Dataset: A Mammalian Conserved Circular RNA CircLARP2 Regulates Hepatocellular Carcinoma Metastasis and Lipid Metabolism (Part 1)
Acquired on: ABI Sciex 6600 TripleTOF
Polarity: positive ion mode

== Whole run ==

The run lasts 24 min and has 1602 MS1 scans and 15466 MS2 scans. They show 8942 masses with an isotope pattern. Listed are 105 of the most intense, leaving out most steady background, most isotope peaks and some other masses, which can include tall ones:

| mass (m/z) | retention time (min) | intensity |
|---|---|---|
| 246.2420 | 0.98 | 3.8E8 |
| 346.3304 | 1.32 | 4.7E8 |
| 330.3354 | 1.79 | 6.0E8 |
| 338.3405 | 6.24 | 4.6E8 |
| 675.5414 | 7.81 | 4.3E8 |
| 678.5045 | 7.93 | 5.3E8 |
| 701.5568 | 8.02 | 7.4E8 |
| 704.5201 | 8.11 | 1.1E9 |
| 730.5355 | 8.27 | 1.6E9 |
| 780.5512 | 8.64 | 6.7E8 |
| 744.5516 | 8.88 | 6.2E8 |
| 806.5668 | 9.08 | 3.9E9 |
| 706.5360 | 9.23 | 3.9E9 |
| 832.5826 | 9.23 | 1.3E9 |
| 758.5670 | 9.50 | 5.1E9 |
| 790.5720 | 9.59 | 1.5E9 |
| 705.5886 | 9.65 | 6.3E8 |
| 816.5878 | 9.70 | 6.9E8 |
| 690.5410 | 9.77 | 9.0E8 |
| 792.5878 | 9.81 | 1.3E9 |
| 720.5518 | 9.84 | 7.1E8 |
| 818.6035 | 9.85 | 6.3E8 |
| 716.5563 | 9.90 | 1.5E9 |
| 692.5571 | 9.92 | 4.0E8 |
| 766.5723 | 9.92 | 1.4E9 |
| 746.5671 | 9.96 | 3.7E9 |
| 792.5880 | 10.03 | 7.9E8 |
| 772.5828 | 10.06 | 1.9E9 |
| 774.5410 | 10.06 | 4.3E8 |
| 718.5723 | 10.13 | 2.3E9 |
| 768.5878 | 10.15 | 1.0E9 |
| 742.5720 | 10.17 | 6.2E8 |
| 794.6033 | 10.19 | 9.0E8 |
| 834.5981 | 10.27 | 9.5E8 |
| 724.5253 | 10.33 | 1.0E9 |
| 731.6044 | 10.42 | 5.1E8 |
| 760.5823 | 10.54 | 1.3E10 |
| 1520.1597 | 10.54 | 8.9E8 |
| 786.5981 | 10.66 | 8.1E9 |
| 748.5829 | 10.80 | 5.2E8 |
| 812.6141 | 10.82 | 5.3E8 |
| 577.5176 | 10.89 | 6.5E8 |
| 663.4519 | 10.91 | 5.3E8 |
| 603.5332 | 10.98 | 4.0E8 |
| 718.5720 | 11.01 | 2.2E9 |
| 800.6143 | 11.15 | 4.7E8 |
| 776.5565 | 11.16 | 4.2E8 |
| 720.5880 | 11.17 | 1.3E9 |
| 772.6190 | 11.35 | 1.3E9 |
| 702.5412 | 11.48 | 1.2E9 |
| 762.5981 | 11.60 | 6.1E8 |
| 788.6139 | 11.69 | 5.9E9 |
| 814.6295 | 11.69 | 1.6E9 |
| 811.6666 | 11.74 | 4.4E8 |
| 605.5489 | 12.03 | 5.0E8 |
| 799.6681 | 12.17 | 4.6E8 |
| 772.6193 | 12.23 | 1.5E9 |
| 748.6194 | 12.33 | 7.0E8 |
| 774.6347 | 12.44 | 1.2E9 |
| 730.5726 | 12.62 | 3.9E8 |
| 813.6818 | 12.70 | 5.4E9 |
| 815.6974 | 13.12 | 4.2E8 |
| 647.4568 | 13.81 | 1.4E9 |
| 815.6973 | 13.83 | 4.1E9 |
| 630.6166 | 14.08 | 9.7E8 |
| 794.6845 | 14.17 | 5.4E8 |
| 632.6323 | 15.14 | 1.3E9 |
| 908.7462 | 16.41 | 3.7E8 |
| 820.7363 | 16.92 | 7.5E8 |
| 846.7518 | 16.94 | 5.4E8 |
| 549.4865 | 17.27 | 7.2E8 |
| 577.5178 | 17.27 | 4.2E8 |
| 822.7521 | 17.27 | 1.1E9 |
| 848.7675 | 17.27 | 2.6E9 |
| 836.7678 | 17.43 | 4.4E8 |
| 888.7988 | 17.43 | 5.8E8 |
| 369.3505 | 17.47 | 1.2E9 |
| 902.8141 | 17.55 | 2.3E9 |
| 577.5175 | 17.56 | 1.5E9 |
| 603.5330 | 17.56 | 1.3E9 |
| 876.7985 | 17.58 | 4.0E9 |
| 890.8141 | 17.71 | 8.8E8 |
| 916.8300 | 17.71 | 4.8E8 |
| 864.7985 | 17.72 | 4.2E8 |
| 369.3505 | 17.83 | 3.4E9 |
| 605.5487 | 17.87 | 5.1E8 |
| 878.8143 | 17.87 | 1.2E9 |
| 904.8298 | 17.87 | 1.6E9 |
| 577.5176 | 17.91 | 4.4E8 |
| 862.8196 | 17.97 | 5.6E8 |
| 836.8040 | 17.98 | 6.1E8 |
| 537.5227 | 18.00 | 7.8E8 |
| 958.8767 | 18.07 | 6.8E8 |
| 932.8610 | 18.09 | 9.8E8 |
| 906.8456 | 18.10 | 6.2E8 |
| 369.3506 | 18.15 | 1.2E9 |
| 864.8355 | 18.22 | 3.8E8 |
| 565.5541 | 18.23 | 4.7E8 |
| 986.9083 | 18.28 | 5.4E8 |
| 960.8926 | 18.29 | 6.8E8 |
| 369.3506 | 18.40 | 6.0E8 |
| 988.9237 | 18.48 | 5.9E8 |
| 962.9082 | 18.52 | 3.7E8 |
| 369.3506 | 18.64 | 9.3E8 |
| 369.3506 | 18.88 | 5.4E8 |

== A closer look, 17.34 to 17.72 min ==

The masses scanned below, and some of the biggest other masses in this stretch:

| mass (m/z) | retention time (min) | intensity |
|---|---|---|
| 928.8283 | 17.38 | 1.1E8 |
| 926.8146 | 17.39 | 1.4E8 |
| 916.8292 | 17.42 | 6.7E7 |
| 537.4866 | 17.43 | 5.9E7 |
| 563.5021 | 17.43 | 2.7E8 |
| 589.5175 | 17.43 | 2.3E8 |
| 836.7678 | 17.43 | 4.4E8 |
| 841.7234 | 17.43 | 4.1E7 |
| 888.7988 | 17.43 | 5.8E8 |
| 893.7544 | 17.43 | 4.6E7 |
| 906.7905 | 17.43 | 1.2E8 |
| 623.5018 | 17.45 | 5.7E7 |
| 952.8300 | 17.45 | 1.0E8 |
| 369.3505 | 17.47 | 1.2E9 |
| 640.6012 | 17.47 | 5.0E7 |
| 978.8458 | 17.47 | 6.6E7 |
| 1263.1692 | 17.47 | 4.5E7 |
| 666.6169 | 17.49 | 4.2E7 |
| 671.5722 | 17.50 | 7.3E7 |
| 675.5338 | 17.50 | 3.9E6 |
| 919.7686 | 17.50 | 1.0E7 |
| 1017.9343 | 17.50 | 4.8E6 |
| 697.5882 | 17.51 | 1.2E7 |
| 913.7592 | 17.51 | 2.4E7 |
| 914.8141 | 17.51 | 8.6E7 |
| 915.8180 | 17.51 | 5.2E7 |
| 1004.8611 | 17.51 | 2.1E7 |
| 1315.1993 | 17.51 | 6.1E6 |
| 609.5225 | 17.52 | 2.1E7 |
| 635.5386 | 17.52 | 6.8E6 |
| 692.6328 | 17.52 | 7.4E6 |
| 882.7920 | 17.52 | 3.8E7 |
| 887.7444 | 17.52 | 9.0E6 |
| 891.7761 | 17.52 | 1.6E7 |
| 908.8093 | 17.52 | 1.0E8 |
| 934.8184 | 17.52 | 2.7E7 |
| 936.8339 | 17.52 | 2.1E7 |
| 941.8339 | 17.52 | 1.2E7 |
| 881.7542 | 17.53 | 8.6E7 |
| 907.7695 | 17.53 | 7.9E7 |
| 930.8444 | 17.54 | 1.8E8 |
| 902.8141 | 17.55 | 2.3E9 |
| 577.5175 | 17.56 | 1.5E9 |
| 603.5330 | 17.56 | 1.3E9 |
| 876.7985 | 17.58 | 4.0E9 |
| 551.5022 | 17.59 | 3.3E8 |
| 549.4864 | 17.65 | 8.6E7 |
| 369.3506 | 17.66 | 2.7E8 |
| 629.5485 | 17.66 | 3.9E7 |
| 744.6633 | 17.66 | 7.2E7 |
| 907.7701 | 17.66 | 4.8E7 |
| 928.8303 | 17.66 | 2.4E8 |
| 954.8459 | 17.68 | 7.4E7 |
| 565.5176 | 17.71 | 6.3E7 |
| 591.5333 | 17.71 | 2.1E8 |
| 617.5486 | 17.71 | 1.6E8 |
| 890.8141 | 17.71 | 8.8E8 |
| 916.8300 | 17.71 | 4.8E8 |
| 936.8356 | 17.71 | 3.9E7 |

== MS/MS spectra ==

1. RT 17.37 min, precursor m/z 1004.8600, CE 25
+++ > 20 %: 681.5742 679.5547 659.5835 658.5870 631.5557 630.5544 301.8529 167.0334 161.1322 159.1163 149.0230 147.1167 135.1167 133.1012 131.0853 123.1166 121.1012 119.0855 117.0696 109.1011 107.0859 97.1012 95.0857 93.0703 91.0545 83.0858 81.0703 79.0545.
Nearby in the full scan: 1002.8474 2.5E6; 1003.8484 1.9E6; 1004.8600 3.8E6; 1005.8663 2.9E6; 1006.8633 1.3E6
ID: Tentative composition C65H114NO6+.
Annotated peaks:
79.0545: C6H7+
81.0703: C6H9+
83.0858: C6H11+
91.0545: C7H7+
93.0703: C7H9+
95.0857: C7H11+
97.1012: C7H13+
107.0859: C8H11+
109.1011: C8H13+
117.0696: C9H9+
119.0855: C9H11+
121.1012: C9H13+
123.1166: C9H15+
131.0853: C10H11+
133.1012: C10H13+
135.1167: C10H15+
147.1167: C11H15+
149.0230: C8H5O3+
159.1163: C12H15+
161.1322: C12H17+
167.0334: C8H7O4+
631.5557: C40H73NO4+•
659.5835: C42H77NO4+•
679.5547: C44H73NO4+•

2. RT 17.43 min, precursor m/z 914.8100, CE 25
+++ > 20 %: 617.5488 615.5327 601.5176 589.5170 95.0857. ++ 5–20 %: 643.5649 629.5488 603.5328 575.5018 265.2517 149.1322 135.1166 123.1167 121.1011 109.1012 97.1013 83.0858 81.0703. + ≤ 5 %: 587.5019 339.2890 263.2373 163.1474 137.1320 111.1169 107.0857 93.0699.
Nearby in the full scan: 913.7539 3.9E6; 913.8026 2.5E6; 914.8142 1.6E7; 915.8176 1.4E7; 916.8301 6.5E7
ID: Low-mass fragments fit 149.1322 C11H17+, 135.1166 C10H15+, 123.1167 C9H15+, 121.1011 C9H13+, 109.1012 C8H13+, 97.1013 C7H13+, 95.0857 C7H11+, 83.0858 C6H11+, 81.0703 C6H9+.

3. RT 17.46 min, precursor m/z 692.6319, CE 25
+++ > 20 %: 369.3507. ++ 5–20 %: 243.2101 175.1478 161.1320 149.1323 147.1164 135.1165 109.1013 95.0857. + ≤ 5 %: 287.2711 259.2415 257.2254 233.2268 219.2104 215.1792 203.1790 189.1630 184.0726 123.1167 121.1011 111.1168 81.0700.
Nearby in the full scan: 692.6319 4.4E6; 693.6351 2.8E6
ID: Fragments are those of a cholesteryl ester. Mass fits CE 20:3, C47H78O2, as [M+NH4]+.
Annotated peaks:
95.0857: C7H11+
109.1013: C8H13+
135.1165: C10H15+
147.1164: C11H15+
149.1323: C11H17+
161.1320: C12H17+
175.1478: C13H19+
189.1630: C14H21+
203.1790: C15H23+
233.2268: C17H29+
243.2101: C18H27+
259.2415: C19H31+
369.3507: C27H45+

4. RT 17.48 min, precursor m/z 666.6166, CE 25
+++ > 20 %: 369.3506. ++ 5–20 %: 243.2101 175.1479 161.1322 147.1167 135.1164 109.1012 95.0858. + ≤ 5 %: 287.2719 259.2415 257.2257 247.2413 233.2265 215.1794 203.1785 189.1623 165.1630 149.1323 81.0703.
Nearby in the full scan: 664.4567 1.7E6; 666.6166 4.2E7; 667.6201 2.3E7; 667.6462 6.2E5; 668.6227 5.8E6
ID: Fragments are those of a cholesteryl ester. Mass fits CE 18:2, C45H76O2, as [M+NH4]+.
Annotated peaks:
95.0858: C7H11+
109.1012: C8H13+
135.1164: C10H15+
147.1167: C11H15+
149.1323: C11H17+
161.1322: C12H17+
175.1479: C13H19+
203.1785: C15H23+
215.1794: C16H23+
243.2101: C18H27+
257.2257: C19H29+
259.2415: C19H31+
369.3506: C27H45+

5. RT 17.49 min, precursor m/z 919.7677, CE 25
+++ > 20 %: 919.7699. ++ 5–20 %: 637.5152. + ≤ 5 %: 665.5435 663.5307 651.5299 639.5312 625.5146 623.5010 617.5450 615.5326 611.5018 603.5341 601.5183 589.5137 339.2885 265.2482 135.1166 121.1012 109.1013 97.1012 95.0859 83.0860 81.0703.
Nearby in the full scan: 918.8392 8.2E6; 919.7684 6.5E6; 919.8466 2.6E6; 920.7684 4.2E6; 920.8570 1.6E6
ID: Tentative composition C58H104NaO6+.
Annotated peaks:
81.0703: C6H9+
83.0860: C6H11+
95.0859: C7H11+
97.1012: C7H13+
109.1013: C8H13+
121.1012: C9H13+
135.1166: C10H15+
339.2885: C21H39O3+
615.5326: C38H72NaO4+
623.5010: C39H68NaO4+
637.5152: C40H70NaO4+
639.5312: C40H72NaO4+
663.5307: C42H72NaO4+
919.7699: precursor

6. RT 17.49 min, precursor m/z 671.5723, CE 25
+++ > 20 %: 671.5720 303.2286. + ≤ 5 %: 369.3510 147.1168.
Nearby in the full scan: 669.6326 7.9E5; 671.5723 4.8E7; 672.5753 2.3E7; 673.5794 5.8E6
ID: Elutes with scan 4, and the two masses fit one molecule, C45H76O2, as [M+NH4]+ there and [M+Na]+ here. A weak lead: CE 18:2, C45H76O2, [M+Na]+.
Annotated peaks:
303.2286: C18H32NaO2+
369.3510: C27H45+
671.5720: precursor

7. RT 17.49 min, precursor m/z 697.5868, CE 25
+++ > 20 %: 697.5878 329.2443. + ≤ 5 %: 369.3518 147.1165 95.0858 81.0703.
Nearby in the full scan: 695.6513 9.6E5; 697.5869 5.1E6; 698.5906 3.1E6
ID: Comes out with scan 3, and together they fit one molecule, C47H78O2, as [M+NH4]+ there and [M+Na]+ here. The ion is then C47H78NaO2+.
Annotated peaks:
329.2443: C20H34NaO2+
369.3518: C27H45+
697.5878: precursor

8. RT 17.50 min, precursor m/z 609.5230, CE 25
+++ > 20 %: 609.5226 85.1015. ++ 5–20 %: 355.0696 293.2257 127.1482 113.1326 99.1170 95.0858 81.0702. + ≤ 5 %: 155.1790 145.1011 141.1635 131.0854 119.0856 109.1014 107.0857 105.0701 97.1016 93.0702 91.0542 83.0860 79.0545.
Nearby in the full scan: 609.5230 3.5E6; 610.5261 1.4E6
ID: Low-mass fragments fit 127.1482 C9H19+, 113.1326 C8H17+, 99.1170 C7H15+, 95.0858 C7H11+, 85.1015 C6H13+, 81.0702 C6H9+.

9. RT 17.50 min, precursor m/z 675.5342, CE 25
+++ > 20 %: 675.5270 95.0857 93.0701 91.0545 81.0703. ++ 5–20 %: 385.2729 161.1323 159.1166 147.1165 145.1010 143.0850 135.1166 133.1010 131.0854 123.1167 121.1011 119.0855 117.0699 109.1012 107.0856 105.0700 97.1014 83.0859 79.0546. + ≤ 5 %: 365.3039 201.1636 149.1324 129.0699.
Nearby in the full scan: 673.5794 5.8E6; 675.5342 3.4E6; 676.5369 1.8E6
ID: Low-mass fragments fit 161.1323 C12H17+, 159.1166 C12H15+, 149.1324 C11H17+, 147.1165 C11H15+, 145.1010 C11H13+, 135.1166 C10H15+, 133.1010 C10H13+, 131.0854 C10H11+, 129.0699 C10H9+, 123.1167 C9H15+, 121.1011 C9H13+, 119.0855 C9H11+, 117.0699 C9H9+, 109.1012 C8H13+, 107.0856 C8H11+, 105.0700 C8H9+, 97.1014 C7H13+, 95.0857 C7H11+, 93.0701 C7H9+, 91.0545 C7H7+, 83.0859 C6H11+, 81.0703 C6H9+, 79.0546 C6H7+. Often a marker: 91.0545 (benzyl or tropylium); isomers are possible.

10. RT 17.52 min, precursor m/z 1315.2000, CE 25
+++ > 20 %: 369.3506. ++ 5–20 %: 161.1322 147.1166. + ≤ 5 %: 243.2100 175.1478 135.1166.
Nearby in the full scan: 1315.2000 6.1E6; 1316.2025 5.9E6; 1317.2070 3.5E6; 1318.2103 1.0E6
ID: Comes out with scan 4, and the two masses fit one molecule, C45H76O2, as [M+NH4]+ there and [2M+NH4]+ here. Likely the lipid CE 18:2 (C45H76O2, [2M+NH4]+). This ion alone may not settle the call.
Annotated peaks:
135.1166: C10H15+
147.1166: C11H15+
161.1322: C12H17+
369.3506: C27H45+

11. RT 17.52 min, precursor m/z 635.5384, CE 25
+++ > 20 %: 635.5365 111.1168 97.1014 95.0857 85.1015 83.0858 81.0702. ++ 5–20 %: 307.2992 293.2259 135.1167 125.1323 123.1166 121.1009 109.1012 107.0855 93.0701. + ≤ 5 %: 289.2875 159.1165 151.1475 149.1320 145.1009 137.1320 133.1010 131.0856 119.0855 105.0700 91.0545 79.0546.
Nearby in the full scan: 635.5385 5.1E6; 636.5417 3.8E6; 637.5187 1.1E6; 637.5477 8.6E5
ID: Tentative composition C43H71O3+. This ion alone may not settle the call.
Annotated peaks:
79.0546: C6H7+
81.0702: C6H9+
83.0858: C6H11+
85.1015: C6H13+
93.0701: C7H9+
95.0857: C7H11+
97.1014: C7H13+
107.0855: C8H11+
109.1012: C8H13+
111.1168: C8H15+
119.0855: C9H11+
121.1009: C9H13+
123.1166: C9H15+
125.1323: C9H17+
135.1167: C10H15+
137.1320: C10H17+
149.1320: C11H17+
293.2259: C22H29+
307.2992: C21H39O+
635.5365: precursor

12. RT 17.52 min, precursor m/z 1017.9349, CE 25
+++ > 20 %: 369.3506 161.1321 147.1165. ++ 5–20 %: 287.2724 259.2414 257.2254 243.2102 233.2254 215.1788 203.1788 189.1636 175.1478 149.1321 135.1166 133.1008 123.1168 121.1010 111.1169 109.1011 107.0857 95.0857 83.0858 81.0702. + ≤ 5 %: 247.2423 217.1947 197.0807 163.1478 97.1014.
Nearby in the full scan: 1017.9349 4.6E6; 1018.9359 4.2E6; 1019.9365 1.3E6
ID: Low-mass fragments fit 161.1321 C12H17+, 149.1321 C11H17+, 147.1165 C11H15+, 135.1166 C10H15+, 133.1008 C10H13+, 123.1168 C9H15+, 121.1010 C9H13+, 111.1169 C8H15+, 109.1011 C8H13+, 107.0857 C8H11+, 95.0857 C7H11+, 83.0858 C6H11+, 81.0702 C6H9+.

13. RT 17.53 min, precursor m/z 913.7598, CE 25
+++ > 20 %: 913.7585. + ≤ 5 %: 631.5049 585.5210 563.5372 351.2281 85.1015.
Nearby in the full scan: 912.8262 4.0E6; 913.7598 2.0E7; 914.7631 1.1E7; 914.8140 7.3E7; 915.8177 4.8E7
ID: Tentative composition C59H102NaO5+. This ion alone may not settle the call.
Annotated peaks:
85.1015: C6H13+
563.5372: C35H72NaO3+
585.5210: C37H70NaO3+
631.5049: C41H68NaO3+
913.7585: precursor

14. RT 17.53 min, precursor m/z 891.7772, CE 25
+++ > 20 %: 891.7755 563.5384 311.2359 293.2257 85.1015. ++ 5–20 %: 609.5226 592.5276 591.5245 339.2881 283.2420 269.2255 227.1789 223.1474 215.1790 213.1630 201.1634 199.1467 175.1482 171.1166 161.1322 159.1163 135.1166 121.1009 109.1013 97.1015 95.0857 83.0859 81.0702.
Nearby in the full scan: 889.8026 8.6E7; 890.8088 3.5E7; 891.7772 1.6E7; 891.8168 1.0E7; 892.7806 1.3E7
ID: Low-mass fragments fit 171.1166 C13H15+, 161.1322 C12H17+, 135.1166 C10H15+, 121.1009 C9H13+, 109.1013 C8H13+, 97.1015 C7H13+, 95.0857 C7H11+, 85.1015 C6H13+, 83.0859 C6H11+, 81.0702 C6H9+.

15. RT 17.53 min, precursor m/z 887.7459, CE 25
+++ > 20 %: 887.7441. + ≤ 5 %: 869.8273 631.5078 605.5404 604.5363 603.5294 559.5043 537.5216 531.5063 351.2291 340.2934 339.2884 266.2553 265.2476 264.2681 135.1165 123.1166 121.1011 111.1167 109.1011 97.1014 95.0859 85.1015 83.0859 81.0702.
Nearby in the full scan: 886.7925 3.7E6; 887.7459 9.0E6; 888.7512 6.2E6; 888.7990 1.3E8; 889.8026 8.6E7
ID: Low-mass fragments fit 135.1165 C10H15+, 123.1166 C9H15+, 121.1011 C9H13+, 111.1167 C8H15+, 109.1011 C8H13+, 97.1014 C7H13+, 95.0859 C7H11+, 85.1015 C6H13+, 83.0859 C6H11+, 81.0702 C6H9+.

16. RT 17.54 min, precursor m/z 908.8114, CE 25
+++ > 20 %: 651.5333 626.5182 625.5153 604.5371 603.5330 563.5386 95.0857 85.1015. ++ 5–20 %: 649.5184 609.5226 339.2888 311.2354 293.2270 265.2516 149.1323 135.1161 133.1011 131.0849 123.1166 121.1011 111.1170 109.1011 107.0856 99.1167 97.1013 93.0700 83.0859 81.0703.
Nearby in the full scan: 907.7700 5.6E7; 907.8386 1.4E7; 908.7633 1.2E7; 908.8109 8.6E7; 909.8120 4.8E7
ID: Low-mass fragments fit 149.1323 C11H17+, 133.1011 C10H13+, 123.1166 C9H15+, 121.1011 C9H13+, 111.1170 C8H15+, 109.1011 C8H13+, 107.0856 C8H11+, 99.1167 C7H15+, 97.1013 C7H13+, 95.0857 C7H11+, 93.0700 C7H9+, 85.1015 C6H13+, 83.0859 C6H11+, 81.0703 C6H9+.

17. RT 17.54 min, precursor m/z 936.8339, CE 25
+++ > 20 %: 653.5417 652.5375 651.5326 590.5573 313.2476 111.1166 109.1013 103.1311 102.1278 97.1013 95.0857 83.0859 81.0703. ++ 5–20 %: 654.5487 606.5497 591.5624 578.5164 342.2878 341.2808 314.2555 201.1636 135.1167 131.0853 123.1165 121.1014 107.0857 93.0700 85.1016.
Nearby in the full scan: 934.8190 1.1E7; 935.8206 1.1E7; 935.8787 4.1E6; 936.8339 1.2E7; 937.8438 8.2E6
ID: Tentative composition C61H110NO5+. This scan alone may not settle the call.
Annotated peaks:
81.0703: C6H9+
83.0859: C6H11+
85.1016: C6H13+
93.0700: C7H9+
95.0857: C7H11+
97.1013: C7H13+
107.0857: C8H11+
109.1013: C8H13+
111.1166: C8H15+
121.1014: C9H13+
123.1165: C9H15+
131.0853: C10H11+
135.1167: C10H15+
201.1636: C15H21+
578.5164: C36H68NO4+

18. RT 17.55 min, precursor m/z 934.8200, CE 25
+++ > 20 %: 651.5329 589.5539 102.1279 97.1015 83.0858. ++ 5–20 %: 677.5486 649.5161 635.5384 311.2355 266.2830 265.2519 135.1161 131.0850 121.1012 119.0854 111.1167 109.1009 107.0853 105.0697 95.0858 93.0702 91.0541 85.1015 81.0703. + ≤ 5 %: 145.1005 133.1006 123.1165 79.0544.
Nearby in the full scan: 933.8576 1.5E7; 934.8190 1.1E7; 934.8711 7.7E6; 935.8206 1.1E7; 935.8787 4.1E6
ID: Ion formula C61H108NO5+; adduct and structure open. Class: Glycerolipids. This scan alone may not settle the call.
Annotated peaks:
79.0544: C6H7+
81.0703: C6H9+
83.0858: C6H11+
85.1015: C6H13+
91.0541: C7H7+
93.0702: C7H9+
95.0858: C7H11+
97.1015: C7H13+
105.0697: C8H9+
107.0853: C8H11+
109.1009: C8H13+
111.1167: C8H15+
119.0854: C9H11+
121.1012: C9H13+
123.1165: C9H15+
131.0850: C10H11+
133.1006: C10H13+
135.1161: C10H15+
145.1005: C11H13+
265.2519: C18H33O+
589.5539: C39H73O3+
635.5384: C43H71O3+
651.5329: C43H71O4+
677.5486: C45H73O4+

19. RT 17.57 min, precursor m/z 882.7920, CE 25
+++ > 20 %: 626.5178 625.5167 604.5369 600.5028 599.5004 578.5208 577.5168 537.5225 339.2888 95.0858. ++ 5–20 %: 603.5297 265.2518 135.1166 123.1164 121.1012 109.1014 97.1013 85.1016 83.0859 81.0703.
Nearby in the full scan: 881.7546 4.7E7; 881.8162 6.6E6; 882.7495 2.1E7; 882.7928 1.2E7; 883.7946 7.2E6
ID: Low-mass fragments fit 135.1166 C10H15+, 123.1164 C9H15+, 121.1012 C9H13+, 109.1014 C8H13+, 97.1013 C7H13+, 95.0858 C7H11+, 85.1016 C6H13+, 83.0859 C6H11+, 81.0703 C6H9+. The spectrum may be mixed.

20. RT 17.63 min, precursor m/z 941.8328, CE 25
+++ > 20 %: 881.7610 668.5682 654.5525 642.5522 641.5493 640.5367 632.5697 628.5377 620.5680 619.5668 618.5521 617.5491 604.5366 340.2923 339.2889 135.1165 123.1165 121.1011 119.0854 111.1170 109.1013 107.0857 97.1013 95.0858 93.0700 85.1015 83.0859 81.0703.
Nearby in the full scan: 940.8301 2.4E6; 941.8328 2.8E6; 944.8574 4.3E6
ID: Ion formula C60H110NO6+; adduct and structure open. Class: Glycerolipids. What was isolated is the M+1 isotope of that ion.

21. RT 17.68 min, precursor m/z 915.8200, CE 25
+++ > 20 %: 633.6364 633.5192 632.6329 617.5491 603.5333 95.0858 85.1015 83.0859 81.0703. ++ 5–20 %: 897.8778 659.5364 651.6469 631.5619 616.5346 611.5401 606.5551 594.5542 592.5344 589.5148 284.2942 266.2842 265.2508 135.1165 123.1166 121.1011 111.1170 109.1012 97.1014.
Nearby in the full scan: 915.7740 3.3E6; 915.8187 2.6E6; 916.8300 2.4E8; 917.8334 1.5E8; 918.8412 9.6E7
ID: Ion formula C58H108NO6+; adduct and structure open. Class: Glycerolipids. What was isolated is the M+1 isotope of that ion. The spectrum may be mixed.

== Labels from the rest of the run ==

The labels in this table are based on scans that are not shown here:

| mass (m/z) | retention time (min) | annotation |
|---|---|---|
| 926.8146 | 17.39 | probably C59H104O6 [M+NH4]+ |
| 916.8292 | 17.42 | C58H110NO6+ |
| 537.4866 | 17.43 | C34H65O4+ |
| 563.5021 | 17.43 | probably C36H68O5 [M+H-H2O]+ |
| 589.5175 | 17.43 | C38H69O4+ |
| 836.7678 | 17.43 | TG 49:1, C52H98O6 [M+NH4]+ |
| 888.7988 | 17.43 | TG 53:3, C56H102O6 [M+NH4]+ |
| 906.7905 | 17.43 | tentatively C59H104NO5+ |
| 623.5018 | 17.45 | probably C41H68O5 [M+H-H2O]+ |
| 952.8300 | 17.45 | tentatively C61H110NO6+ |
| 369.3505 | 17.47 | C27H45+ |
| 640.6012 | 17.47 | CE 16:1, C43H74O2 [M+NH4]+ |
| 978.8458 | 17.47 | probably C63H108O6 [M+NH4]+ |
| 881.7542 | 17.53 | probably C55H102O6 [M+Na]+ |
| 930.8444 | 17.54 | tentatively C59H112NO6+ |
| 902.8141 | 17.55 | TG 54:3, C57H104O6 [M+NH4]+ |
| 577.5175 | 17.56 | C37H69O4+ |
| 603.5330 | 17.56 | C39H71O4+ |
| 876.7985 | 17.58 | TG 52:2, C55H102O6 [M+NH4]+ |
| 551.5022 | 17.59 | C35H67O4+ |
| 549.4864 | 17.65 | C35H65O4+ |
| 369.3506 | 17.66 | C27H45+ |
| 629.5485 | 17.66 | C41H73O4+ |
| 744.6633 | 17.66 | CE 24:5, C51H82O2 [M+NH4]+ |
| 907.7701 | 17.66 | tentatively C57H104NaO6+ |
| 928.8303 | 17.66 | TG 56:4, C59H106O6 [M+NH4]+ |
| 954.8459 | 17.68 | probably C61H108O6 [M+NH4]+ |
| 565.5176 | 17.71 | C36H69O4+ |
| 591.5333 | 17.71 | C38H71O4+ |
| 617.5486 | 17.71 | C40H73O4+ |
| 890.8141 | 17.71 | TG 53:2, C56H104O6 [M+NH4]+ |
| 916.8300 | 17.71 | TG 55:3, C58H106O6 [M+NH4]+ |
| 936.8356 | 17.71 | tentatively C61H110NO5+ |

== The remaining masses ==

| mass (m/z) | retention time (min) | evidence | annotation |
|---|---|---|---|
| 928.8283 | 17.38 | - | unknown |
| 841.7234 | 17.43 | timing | probably [M+Na]+ of the molecule that gives 836.7678 (TG 49:1) |
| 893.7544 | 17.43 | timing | probably [M+Na]+ of the molecule that gives 888.7988 (TG 53:3) |
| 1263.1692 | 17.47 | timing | probably [2M+NH4]+ of the molecule that gives 640.6012 (CE 16:1) |
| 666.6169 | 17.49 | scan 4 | CE 18:2, C45H76O2 [M+NH4]+ |
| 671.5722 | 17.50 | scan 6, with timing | probably [M+Na]+ of the molecule that gives 666.6169 (CE 18:2) |
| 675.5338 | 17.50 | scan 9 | unknown |
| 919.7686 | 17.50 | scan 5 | tentatively C58H104NaO6+ |
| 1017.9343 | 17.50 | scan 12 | unknown |
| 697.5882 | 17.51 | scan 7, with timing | probably [M+Na]+ of the molecule that gives 692.6328 (CE 20:3) |
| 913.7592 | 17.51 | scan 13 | tentatively C59H102NaO5+ |
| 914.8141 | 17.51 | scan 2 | unknown |
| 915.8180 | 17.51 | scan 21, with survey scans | probably an isotope peak of 914.8141 |
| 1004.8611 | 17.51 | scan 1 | tentatively C65H114NO6+ |
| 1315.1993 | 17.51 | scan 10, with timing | probably [2M+NH4]+ of the molecule that gives 666.6169 (CE 18:2) |
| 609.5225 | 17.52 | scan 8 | unknown |
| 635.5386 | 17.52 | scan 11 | tentatively C43H71O3+ |
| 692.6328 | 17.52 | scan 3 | CE 20:3, C47H78O2 [M+NH4]+ |
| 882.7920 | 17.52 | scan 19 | unknown |
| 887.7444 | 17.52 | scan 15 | unknown |
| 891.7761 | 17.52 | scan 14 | unknown |
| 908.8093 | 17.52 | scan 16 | unknown |
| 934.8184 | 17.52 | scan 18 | probably C61H108NO5+ |
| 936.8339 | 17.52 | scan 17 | tentatively C61H110NO5+ |
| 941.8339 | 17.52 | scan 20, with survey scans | probably an isotope peak of 940.8301 |
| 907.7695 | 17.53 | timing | probably [M+Na]+ of the molecule that gives 902.8141 (TG 54:3) |

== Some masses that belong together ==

- At 17.43 min, 2 masses probably come from one molecule, TG 53:3 (C56H102O6): 888.7988 [M+NH4]+ and 893.7544 [M+Na]+.
- At 17.43 min, 2 masses probably come from one molecule, TG 49:1 (C52H98O6): 836.7678 [M+NH4]+ and 841.7234 [M+Na]+.
- At 17.47 min, 2 masses probably come from one molecule, CE 16:1 (C43H74O2): 640.6012 [M+NH4]+ and 1263.1692 [2M+NH4]+.
- At 17.49 min, 3 masses probably come from one molecule, CE 18:2 (C45H76O2): 666.6169 [M+NH4]+, 671.5722 [M+Na]+ and 1315.1993 [2M+NH4]+.
- At 17.52 min, 2 masses probably come from one molecule, CE 20:3 (C47H78O2): 692.6328 [M+NH4]+ and 697.5882 [M+Na]+.
- At 17.55 min, 2 masses probably come from one molecule, TG 54:3 (C57H104O6): 902.8141 [M+NH4]+ and 907.7695 [M+Na]+.